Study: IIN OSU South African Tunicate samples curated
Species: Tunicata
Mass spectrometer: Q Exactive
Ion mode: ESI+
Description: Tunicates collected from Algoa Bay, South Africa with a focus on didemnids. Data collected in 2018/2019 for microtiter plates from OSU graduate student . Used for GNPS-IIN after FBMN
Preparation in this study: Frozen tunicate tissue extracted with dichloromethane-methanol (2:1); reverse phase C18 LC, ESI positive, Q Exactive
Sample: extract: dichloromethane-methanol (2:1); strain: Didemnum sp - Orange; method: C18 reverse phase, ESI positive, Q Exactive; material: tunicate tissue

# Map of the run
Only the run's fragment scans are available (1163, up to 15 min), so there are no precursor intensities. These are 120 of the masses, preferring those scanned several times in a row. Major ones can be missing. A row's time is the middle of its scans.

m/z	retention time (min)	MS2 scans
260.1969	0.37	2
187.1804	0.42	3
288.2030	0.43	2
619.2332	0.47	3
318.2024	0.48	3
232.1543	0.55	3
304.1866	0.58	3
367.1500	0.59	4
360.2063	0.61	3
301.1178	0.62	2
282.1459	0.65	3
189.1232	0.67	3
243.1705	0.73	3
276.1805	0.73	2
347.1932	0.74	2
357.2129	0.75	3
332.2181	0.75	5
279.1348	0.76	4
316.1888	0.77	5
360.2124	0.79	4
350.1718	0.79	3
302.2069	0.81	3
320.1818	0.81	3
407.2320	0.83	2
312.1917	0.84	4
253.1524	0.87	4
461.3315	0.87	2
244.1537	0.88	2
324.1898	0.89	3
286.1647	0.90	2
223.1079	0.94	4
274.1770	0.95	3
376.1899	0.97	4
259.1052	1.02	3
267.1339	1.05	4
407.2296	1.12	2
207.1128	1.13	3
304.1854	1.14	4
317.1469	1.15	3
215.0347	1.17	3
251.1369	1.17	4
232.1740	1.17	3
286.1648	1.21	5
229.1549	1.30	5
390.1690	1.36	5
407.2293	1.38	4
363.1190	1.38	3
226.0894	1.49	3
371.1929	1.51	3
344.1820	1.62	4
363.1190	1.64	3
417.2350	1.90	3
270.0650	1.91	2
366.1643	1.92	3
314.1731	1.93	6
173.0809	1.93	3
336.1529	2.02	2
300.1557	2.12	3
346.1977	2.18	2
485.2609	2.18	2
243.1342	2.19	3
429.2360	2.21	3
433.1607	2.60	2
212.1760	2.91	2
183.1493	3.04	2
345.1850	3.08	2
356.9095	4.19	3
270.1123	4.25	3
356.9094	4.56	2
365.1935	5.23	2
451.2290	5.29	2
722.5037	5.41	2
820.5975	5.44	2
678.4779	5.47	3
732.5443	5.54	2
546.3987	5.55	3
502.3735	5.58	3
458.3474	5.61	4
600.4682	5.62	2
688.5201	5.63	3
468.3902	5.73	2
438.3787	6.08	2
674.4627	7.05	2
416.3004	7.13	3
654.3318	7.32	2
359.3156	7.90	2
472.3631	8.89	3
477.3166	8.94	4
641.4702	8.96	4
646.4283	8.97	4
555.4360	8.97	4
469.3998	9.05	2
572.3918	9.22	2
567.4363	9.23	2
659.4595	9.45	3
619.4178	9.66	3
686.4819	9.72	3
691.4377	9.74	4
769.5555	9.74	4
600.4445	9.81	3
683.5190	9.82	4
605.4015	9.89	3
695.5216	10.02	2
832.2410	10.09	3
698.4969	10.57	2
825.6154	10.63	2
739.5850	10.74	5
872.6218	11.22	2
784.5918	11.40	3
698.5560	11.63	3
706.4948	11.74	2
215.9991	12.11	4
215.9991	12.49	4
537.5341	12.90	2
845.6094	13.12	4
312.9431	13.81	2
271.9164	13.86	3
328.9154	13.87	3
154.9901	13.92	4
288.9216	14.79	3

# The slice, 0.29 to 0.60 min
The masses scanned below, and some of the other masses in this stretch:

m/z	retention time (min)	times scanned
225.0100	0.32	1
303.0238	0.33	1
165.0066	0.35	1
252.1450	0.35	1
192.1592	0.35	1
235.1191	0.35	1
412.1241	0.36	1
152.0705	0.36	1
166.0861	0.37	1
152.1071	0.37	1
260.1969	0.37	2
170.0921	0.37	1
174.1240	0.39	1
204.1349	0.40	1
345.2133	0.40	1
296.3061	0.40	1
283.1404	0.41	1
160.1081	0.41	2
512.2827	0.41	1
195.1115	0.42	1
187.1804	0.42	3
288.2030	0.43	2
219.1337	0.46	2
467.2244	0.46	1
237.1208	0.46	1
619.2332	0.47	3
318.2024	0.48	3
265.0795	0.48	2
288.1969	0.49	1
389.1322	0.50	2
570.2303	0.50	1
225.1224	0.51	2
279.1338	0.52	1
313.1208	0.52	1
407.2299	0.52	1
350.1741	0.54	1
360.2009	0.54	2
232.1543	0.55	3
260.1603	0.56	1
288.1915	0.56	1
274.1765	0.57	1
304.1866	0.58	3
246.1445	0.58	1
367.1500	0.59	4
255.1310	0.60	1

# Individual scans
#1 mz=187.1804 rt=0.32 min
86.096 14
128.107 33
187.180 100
C10H23N2O+; most likely C10H22N2O as [M+H]+. No structure assigned.
Annotated peaks:
- 187.180 C10H23N2O+ precursor
- 128.107 C7H14NO+ (C3H9N lost)
- 86.096 C5H12N+

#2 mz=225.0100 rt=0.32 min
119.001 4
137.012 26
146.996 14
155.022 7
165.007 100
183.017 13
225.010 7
Best ion formula, uncertain: C7H10KN2O2S+.
Annotated peaks:
- 225.010 C7H10KN2O2S+ precursor
- 165.007 C5H6KN2O2+ (C2H4S lost)
- 155.022 C4H8KN2O2+ (C3H2S lost)
- 146.996 C5H4KN2O+ (C2H6OS lost)
- 137.012 C4H6KN2O+ (C3H4OS lost)
- 119.001 C4H4KN2+

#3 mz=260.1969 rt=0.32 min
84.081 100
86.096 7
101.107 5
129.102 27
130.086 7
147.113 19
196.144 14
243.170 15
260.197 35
Level 2: H-Lys-Leu-OH | C12H25N3O3 | [M+H]+ | CC(C)CC(NC(=O)C(N)CCCCN)C(=O)O Ambiguous: Lysyl-Isoleucine (CCC(C)C(NC(=O)C(N)CCCCN)C(=O)O) fits too.
Annotated peaks:
- 260.197 C12H26N3O3+ precursor
- 243.170 C12H23N2O3+ (NH3 lost)
- 147.113 C6H15N2O2+
- 130.086 C6H12NO2+
- 129.102 C6H13N2O+
- 101.107 C5H13N2+
- 86.096 C5H12N+
- 84.081 C5H10N+

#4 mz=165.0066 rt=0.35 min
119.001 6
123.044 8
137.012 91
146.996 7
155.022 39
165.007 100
Best ion formula, uncertain: C5H6KN2O2+. May be an in-source fragment.
Annotated peaks:
- 165.007 C5H6KN2O2+ precursor
- 146.996 C5H4KN2O+ (H2O lost)
- 137.012 C4H6KN2O+ (CO lost)
- 119.001 C4H4KN2+ (CH2O2 lost)

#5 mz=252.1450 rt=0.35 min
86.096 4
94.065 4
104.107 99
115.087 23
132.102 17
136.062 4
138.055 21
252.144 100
C10H22NO6+; most likely C10H22NO6 as [M]+. No structure assigned.
Annotated peaks:
- 252.144 C10H22NO6+ precursor
- 138.055 C7H8NO2+
- 132.102 C6H14NO2+
- 104.107 C5H14NO+
- 94.065 C6H8N+
- 86.096 C5H12N+
Candidates for C10H22NO6 [M]+, with the chance of each:
- C[N+](C)(C)CCOC(=O)C(O)C(O)C(O)CO (in silico) (20%)
- none of these (80%)

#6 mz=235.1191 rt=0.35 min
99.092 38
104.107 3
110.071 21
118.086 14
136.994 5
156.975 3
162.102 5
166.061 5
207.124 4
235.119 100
Best ion formula, uncertain: C11H15N4O2+.
Annotated peaks:
- 235.119 C11H15N4O2+ precursor
- 207.124 C10H15N4O+ (CO lost)
- 166.061 C7H8N3O2+ (C4H7N lost)
- 162.102 C9H12N3+ (C2H3NO2 lost)
- 118.086 C5H12NO2+
- 110.071 C5H8N3+
- 99.092 C5H11N2+

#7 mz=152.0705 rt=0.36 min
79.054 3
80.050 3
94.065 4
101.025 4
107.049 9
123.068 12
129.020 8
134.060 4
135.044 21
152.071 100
Best ion formula, uncertain: C8H10NO2+. The call may need more than this one scan.
Annotated peaks:
- 152.071 C8H10NO2+ precursor
- 135.044 C8H7O2+ (NH3 lost)
- 134.060 C8H8NO+ (H2O lost)
- 123.068 C7H9NO+•
- 107.049 C7H7O+ (CH3NO lost)
- 94.065 C6H8N+ (C2H2O2 lost)
- 80.050 C5H6N+ (C3H4O2 lost)
- 79.054 C6H7+ (C2H3NO2 lost)

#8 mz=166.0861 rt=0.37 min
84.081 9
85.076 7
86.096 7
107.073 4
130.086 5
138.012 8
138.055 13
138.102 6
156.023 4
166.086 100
C9H12NO2+; most likely C9H11NO2 as [M+H]+. No structure assigned.

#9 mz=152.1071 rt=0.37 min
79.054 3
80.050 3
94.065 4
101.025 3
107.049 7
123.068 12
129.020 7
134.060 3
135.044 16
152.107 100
C9H14NO+; most likely C9H13NO as [M+H]+. No structure assigned.
Annotated peaks:
- 152.107 C9H14NO+ precursor
- 123.068 C7H9NO+•
- 107.049 C7H7O+ (C2H7N lost)
- 94.065 C6H8N+ (C3H6O lost)
- 80.050 C5H6N+ (C4H8O lost)
- 79.054 C6H7+ (C3H7NO lost)

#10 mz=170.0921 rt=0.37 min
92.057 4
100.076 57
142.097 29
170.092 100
C7H12N3O2+; most likely C7H11N3O2 as [M+H]+. No structure assigned.
Annotated peaks:
- 170.092 C7H12N3O2+ precursor
- 142.097 C6H12N3O+ (CO lost)
- 100.076 C5H10NO+ (C2H2N2O lost)

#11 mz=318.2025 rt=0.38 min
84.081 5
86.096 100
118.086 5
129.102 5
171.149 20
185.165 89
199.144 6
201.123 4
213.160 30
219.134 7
Tentatively Ile-Ser-Val, CCC(C)C(N)C(=O)NC(CO)C(=O)NC(C(=O)O)C(C)C or a related isomer (C14H27N3O5, [M+H]+).
Annotated peaks:
- 219.134 C9H19N2O4+ (C5H9NO lost)
- 213.160 C11H21N2O2+
- 201.123 C9H17N2O3+
- 199.144 C10H19N2O2+
- 185.165 C10H21N2O+
- 171.149 C9H19N2O+
- 129.102 C6H13N2O+
- 118.086 C5H12NO2+
- 86.096 C5H12N+
- 84.081 C5H10N+

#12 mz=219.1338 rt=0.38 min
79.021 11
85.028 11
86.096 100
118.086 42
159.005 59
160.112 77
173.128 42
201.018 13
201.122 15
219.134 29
C9H19N2O4+; most likely C9H18N2O4 as [M+H]+. No structure assigned.
Annotated peaks:
- 219.134 C9H19N2O4+ precursor
- 201.122 C9H17N2O3+ (H2O lost)
- 173.128 C8H17N2O2+ (CH2O2 lost)
- 118.086 C5H12NO2+
- 86.096 C5H12N+
- 85.028 C4H5O2+

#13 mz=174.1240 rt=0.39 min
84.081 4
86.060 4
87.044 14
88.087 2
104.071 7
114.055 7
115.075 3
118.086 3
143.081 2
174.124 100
C7H16N3O2+; most likely C7H15N3O2 as [M+H]+. No structure assigned.
Annotated peaks:
- 174.124 C7H16N3O2+ precursor
- 143.081 C6H11N2O2+ (CH5N lost)
- 118.086 C5H12NO2+ (C2H4N2 lost)
- 115.075 C6H11O2+ (CH5N3 lost)
- 114.055 C5H8NO2+ (C2H8N2 lost)
- 104.071 C4H10NO2+ (C3H6N2 lost)
- 88.087 C3H10N3+ (C4H6O2 lost)
- 87.044 C4H7O2+ (C3H9N3 lost)
- 86.060 C4H8NO+ (C3H8N2O lost)
- 84.081 C5H10N+ (C2H6N2O2 lost)

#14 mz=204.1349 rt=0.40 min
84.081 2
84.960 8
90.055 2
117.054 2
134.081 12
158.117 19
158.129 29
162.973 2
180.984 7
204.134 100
Best ion formula, uncertain: C8H18N3O3+. The call may need more than this one scan.
Annotated peaks:
- 204.134 C8H18N3O3+ precursor
- 158.129 C7H16N3O+ (CH2O2 lost)
- 134.081 C5H12NO3+ (C3H6N2 lost)
- 117.054 C5H9O3+ (C3H9N3 lost)
- 90.055 C3H8NO2+
- 84.081 C5H10N+
Candidates for C8H17N3O3 [M+H]+, with the chance of each:
- CN=C(NC)NCCCC(O)C(=O)O (in silico) (14%)
- none of these (86%)

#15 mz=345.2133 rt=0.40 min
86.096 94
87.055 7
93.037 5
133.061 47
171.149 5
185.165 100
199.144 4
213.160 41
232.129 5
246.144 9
C15H29N4O5+; most likely C15H28N4O5 as [M+H]+. No structure assigned.
Annotated peaks:
- 246.144 C10H20N3O4+ (C5H9NO lost)
- 232.129 C9H18N3O4+
- 213.160 C11H21N2O2+
- 199.144 C10H19N2O2+
- 185.165 C10H21N2O+
- 171.149 C9H19N2O+
- 133.061 C4H9N2O3+
- 87.055 C3H7N2O+
- 86.096 C5H12N+
Candidates for C15H28N4O5 [M+H]+, with the chance of each:
- Val-Leu-Asn, CC(C)CC(NC(=O)C(N)C(C)C)C(=O)NC(CC(N)=O)C(=O)O (21%)
- Val-Ile-Asn, CCC(C)C(NC(=O)C(N)C(C)C)C(=O)NC(CC(N)=O)C(=O)O (8%)
- none of these (71%)

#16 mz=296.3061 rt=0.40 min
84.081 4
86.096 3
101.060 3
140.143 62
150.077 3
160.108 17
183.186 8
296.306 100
The ion is C18H38N3+. A better scan would help confirm this.
Annotated peaks:
- 296.306 C18H38N3+ precursor
- 183.186 C11H23N2+
- 140.143 C9H18N+
- 86.096 C5H12N+
- 84.081 C5H10N+

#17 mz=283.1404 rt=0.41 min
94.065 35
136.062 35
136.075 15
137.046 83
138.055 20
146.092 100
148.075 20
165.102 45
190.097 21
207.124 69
Small ions: 94.065 C6H8N+. Ranked ion formulas (unconfirmed): C12H19N4O4+, score 0.21.

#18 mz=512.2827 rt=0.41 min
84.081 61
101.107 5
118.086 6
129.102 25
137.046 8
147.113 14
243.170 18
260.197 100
Small ions: 147.113 C6H15N2O2+, 118.086 C5H12NO2+, 84.081 C5H10N+. Often a marker: 84.081 (lysine or pipecolate immonium); isomers are possible.

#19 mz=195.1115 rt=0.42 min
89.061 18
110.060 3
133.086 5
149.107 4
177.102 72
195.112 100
The ion is C10H15N2O2+.
Annotated peaks:
- 195.112 C10H15N2O2+ precursor
- 177.102 C10H13N2O+ (H2O lost)
- 149.107 C9H13N2+ (CH2O2 lost)
- 110.060 C6H8NO+ (C4H7NO lost)

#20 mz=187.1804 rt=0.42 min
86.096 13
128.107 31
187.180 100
C10H23N2O+; most likely C10H22N2O as [M+H]+. No structure assigned.
Annotated peaks:
- 187.180 C10H23N2O+ precursor
- 128.107 C7H14NO+ (C3H9N lost)
- 86.096 C5H12N+

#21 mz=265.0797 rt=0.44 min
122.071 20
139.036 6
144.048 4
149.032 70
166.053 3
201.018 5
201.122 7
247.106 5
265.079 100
Likely Thymidine, Cc1cn(C2CC(O)C(CO)O2)c(=O)[nH]c1=O (C10H14N2O5, [M+Na]+). Class: Pyrimidine nucleosides.
Annotated peaks:
- 265.079 C10H14N2NaO5+ precursor
- 149.032 C5H6N2NaO2+
- 139.036 C5H8NaO3+
Candidates for C10H14N2O5 [M+Na]+, with the chance of each:
- Thymidine, Cc1cn(C2CC(O)C(CO)O2)c(=O)[nH]c1=O (74%)
- none of these (26%)

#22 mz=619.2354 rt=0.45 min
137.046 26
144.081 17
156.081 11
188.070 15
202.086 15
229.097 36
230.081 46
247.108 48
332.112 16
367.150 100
Small ions: 156.081 C11H10N+, 144.081 C10H10N+.

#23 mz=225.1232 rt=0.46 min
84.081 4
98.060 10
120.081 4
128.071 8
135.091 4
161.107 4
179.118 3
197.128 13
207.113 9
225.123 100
The ion is C11H17N2O3+.
Annotated peaks:
- 225.123 C11H17N2O3+ precursor
- 207.113 C11H15N2O2+ (H2O lost)
- 197.128 C10H17N2O2+ (CO lost)
- 179.118 C10H15N2O+ (CH2O2 lost)
- 161.107 C10H13N2+ (CH2O2 + H2O lost)
- 135.091 C8H11N2+ (C3H6O3 lost)
- 128.071 C6H10NO2+ (C5H7NO lost)
- 120.081 C8H10N+
- 98.060 C5H8NO+
- 84.081 C5H10N+

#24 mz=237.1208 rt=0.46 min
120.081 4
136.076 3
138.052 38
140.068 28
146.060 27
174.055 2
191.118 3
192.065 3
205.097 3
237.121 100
C10H18N2NaO3+; most likely C10H18N2O3 as [M+Na]+. No structure assigned. Class: Carboxylic acids and derivatives.
Annotated peaks:
- 237.121 C10H18N2NaO3+ precursor
- 146.060 C9H8NO+
- 140.068 C5H11NNaO2+ (C5H7NO lost)
- 138.052 C5H9NNaO2+ (C5H9NO lost)
- 136.076 C8H10NO+
- 120.081 C8H10N+
Candidates for C10H18N2O3 [M+Na]+, with the chance of each:
- H-Pro-Val-OH, CC(C)C(NC(=O)C1CCCN1)C(=O)O (10%)
- Valylproline, CC(C)C(N)C(=O)N1CCCC1C(=O)O (9%)
- none of these (81%)

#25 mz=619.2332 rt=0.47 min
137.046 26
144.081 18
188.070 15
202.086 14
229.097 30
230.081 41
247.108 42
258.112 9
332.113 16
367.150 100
Small ions: 144.081 C10H10N+.

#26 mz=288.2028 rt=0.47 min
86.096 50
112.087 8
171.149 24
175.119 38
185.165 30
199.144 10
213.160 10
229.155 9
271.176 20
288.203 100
C12H26N5O3+; most likely C12H25N5O3 as [M+H]+. No structure assigned. Class: Carboxylic acids and derivatives.
Annotated peaks:
- 288.203 C12H26N5O3+ precursor
- 271.176 C12H23N4O3+ (NH3 lost)
- 229.155 C11H21N2O3+ (CH5N3 lost)
- 213.160 C11H21N2O2+ (CH5N3O lost)
- 199.144 C10H19N2O2+ (C2H7N3O lost)
- 185.165 C10H21N2O+
- 175.119 C6H15N4O2+
- 171.149 C9H19N2O+
- 112.087 C5H10N3+
- 86.096 C5H12N+
Candidates for C12H25N5O3 [M+H]+, with the chance of each:
- LR dipeptide, CC(C)CC(N)C(=O)NC(CCCN=C(N)N)C(=O)O (24%)
- isoleucylarginine, CCC(C)C(N)C(=O)NC(CCCN=C(N)N)C(=O)O (13%)
- none of these (63%)

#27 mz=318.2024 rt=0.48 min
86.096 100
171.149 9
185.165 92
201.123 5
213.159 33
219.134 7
Tentatively Ile-Ser-Val, CCC(C)C(N)C(=O)NC(CO)C(=O)NC(C(=O)O)C(C)C or a related isomer (C14H27N3O5, [M+H]+).
Annotated peaks:
- 219.134 C9H19N2O4+ (C5H9NO lost)
- 213.159 C11H21N2O2+
- 201.123 C9H17N2O3+
- 185.165 C10H21N2O+
- 171.149 C9H19N2O+
- 86.096 C5H12N+

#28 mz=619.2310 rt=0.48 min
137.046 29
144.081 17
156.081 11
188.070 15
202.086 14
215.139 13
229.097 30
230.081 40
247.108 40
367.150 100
Small ions: 156.081 C11H10N+, 144.081 C10H10N+.

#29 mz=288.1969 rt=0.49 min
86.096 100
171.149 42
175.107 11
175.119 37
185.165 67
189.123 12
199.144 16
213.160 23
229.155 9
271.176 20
Small ions: 86.096 C5H12N+. Often a marker: 86.096 (leucine or isoleucine immonium); isomers are possible.

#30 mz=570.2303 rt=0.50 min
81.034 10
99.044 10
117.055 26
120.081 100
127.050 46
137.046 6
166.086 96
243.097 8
Small ions: 127.050 C5H7N2O2+, 120.081 C8H10N+, 117.055 C5H9O3+. Often a marker: 120.081 (phenylalanine immonium); isomers are possible.

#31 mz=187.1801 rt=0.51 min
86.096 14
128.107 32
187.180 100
C10H23N2O+; most likely C10H22N2O as [M+H]+. No structure assigned.
Annotated peaks:
- 187.180 C10H23N2O+ precursor
- 128.107 C7H14NO+ (C3H9N lost)
- 86.096 C5H12N+

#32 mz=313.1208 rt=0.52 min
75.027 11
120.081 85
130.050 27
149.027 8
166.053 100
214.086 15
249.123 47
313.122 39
Tentatively CS(=O)CCC(NC(=O)C(N)Cc1ccccc1)C(=O)O or a related isomer (C14H20N2O4S, [M+H]+).
Annotated peaks:
- 313.122 C14H21N2O4S+ precursor
- 249.123 C13H17N2O3+ (CH4OS lost)
- 214.086 C13H12NO2+
- 166.053 C5H12NO3S+
- 149.027 C5H9O3S+
- 130.050 C5H8NO3+
- 120.081 C8H10N+
- 75.027 C3H7S+

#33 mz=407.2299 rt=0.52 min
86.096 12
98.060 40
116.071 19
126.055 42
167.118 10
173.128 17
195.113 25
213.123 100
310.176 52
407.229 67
C20H31N4O5+; most likely C20H30N4O5 as [M+H]+. No structure assigned.
Annotated peaks:
- 407.229 C20H31N4O5+ precursor
- 310.176 C15H24N3O4+ (C5H7NO lost)
- 213.123 C10H17N2O3+
- 195.113 C10H15N2O2+
- 173.128 C8H17N2O2+
- 167.118 C9H15N2O+
- 126.055 C6H8NO2+
- 116.071 C5H10NO2+
- 98.060 C5H8NO+
- 86.096 C5H12N+
Candidates for C20H30N4O5 [M+H]+, with the chance of each:
- O=C(O)C1CCCN1C(=O)C1CCCN1C(=O)C1CCCN1C(=O)C1CCCN1 (in silico) (22%)
- O=C(OC(=O)C1CCCN1C(=O)C1CCCN1)C1CCCN1C(=O)C1CCCN1 (4%)
- none of these (74%)

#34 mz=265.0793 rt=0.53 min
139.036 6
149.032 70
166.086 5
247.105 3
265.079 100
Likely Thymidine, Cc1cn(C2CC(O)C(CO)O2)c(=O)[nH]c1=O (C10H14N2O5, [M+Na]+).
Annotated peaks:
- 265.079 C10H14N2NaO5+ precursor
- 166.086 C9H12NO2+ (CH2NNaO3 lost)
- 149.032 C5H6N2NaO2+
- 139.036 C5H8NaO3+
Candidates for C10H14N2O5 [M+Na]+, with the chance of each:
- Thymidine, Cc1cn(C2CC(O)C(CO)O2)c(=O)[nH]c1=O (75%)
- none of these (25%)

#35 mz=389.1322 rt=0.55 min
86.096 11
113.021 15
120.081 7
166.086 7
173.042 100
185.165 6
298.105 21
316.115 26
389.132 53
C17H22N2NaO7+; most likely C17H22N2O7 as [M+Na]+. No structure assigned.
Annotated peaks:
- 389.132 C17H22N2NaO7+ precursor
- 316.115 C15H19NNaO5+ (C2H3NO2 lost)
- 298.105 C15H17NNaO4+ (C2H5NO3 lost)
- 173.042 C5H10NaO5+
- 166.086 C9H12NO2+
- 120.081 C8H10N+
- 113.021 C3H6NaO3+
- 86.096 C5H12N+
Candidates for C17H22N2O7 [M+Na]+, with the chance of each:
- O=C(O)C1Cc2c([nH]c3ccccc23)C(C(O)C(O)C(O)C(O)CO)N1 (49%)
- Tryptophan 2-C-mannoside, NC(Cc1c(C2OC(CO)C(O)C(O)C2O)[nH]c2ccccc12)C(=O)O (15%)
- CCC(O)C(O)(O)C(O)(O)C1NC(C(=O)O)Cc2c1[nH]c1ccccc21 (4%)
- none of these (32%)

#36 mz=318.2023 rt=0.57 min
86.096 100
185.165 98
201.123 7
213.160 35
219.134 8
Tentatively Ile-Ser-Val, CCC(C)C(N)C(=O)NC(CO)C(=O)NC(C(=O)O)C(C)C or a related isomer (C14H27N3O5, [M+H]+). Class: Polypeptides.
Annotated peaks:
- 219.134 C9H19N2O4+ (C5H9NO lost)
- 213.160 C11H21N2O2+
- 201.123 C9H17N2O3+
- 185.165 C10H21N2O+
- 86.096 C5H12N+

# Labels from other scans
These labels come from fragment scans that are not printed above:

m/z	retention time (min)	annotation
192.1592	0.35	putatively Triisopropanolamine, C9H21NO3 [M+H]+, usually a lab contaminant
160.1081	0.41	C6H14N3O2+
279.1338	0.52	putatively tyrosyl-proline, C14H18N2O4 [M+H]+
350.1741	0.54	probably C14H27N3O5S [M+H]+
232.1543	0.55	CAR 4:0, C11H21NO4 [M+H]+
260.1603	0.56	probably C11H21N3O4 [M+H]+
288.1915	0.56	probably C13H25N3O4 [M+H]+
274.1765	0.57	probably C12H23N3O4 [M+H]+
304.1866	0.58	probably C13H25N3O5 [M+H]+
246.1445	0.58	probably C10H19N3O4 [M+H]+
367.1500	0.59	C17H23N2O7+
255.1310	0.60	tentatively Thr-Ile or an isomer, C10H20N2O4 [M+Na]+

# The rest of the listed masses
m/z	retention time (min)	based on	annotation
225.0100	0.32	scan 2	tentatively C7H10KN2O2S+
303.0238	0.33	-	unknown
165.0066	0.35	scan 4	tentatively C5H6KN2O2+
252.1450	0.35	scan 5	probably C10H22NO6 [M]+
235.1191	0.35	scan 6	tentatively C11H15N4O2+
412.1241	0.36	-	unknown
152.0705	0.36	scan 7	tentatively C8H10NO2+
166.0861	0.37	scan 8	probably C9H11NO2 [M+H]+
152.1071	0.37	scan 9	probably C9H13NO [M+H]+
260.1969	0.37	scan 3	putatively H-Lys-Leu-OH or an isomer, C12H25N3O3 [M+H]+
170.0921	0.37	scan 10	probably C7H11N3O2 [M+H]+
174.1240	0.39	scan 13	probably C7H15N3O2 [M+H]+
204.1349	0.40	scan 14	tentatively C8H18N3O3+
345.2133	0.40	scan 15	probably C15H28N4O5 [M+H]+
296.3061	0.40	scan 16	probably C18H38N3+
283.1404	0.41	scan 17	unknown
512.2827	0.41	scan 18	unknown
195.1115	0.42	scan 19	C10H15N2O2+
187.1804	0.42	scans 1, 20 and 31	probably C10H22N2O [M+H]+
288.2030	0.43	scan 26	probably C12H25N5O3 [M+H]+
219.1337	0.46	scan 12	probably C9H18N2O4 [M+H]+
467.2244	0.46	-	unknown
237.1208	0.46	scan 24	probably C10H18N2O3 [M+Na]+
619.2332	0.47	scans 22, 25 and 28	unknown
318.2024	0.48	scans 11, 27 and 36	tentatively Ile-Ser-Val or an isomer, C14H27N3O5 [M+H]+
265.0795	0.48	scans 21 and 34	likely Thymidine, C10H14N2O5 [M+Na]+
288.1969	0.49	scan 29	unknown
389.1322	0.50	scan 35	probably C17H22N2O7 [M+Na]+
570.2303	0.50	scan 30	unknown
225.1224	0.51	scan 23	C11H17N2O3+
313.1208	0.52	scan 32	tentatively CS(=O)CCC(NC(=O)C(N)Cc1ccccc1)C(=O)O or an isomer, C14H20N2O4S [M+H]+
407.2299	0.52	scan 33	probably C20H30N4O5 [M+H]+
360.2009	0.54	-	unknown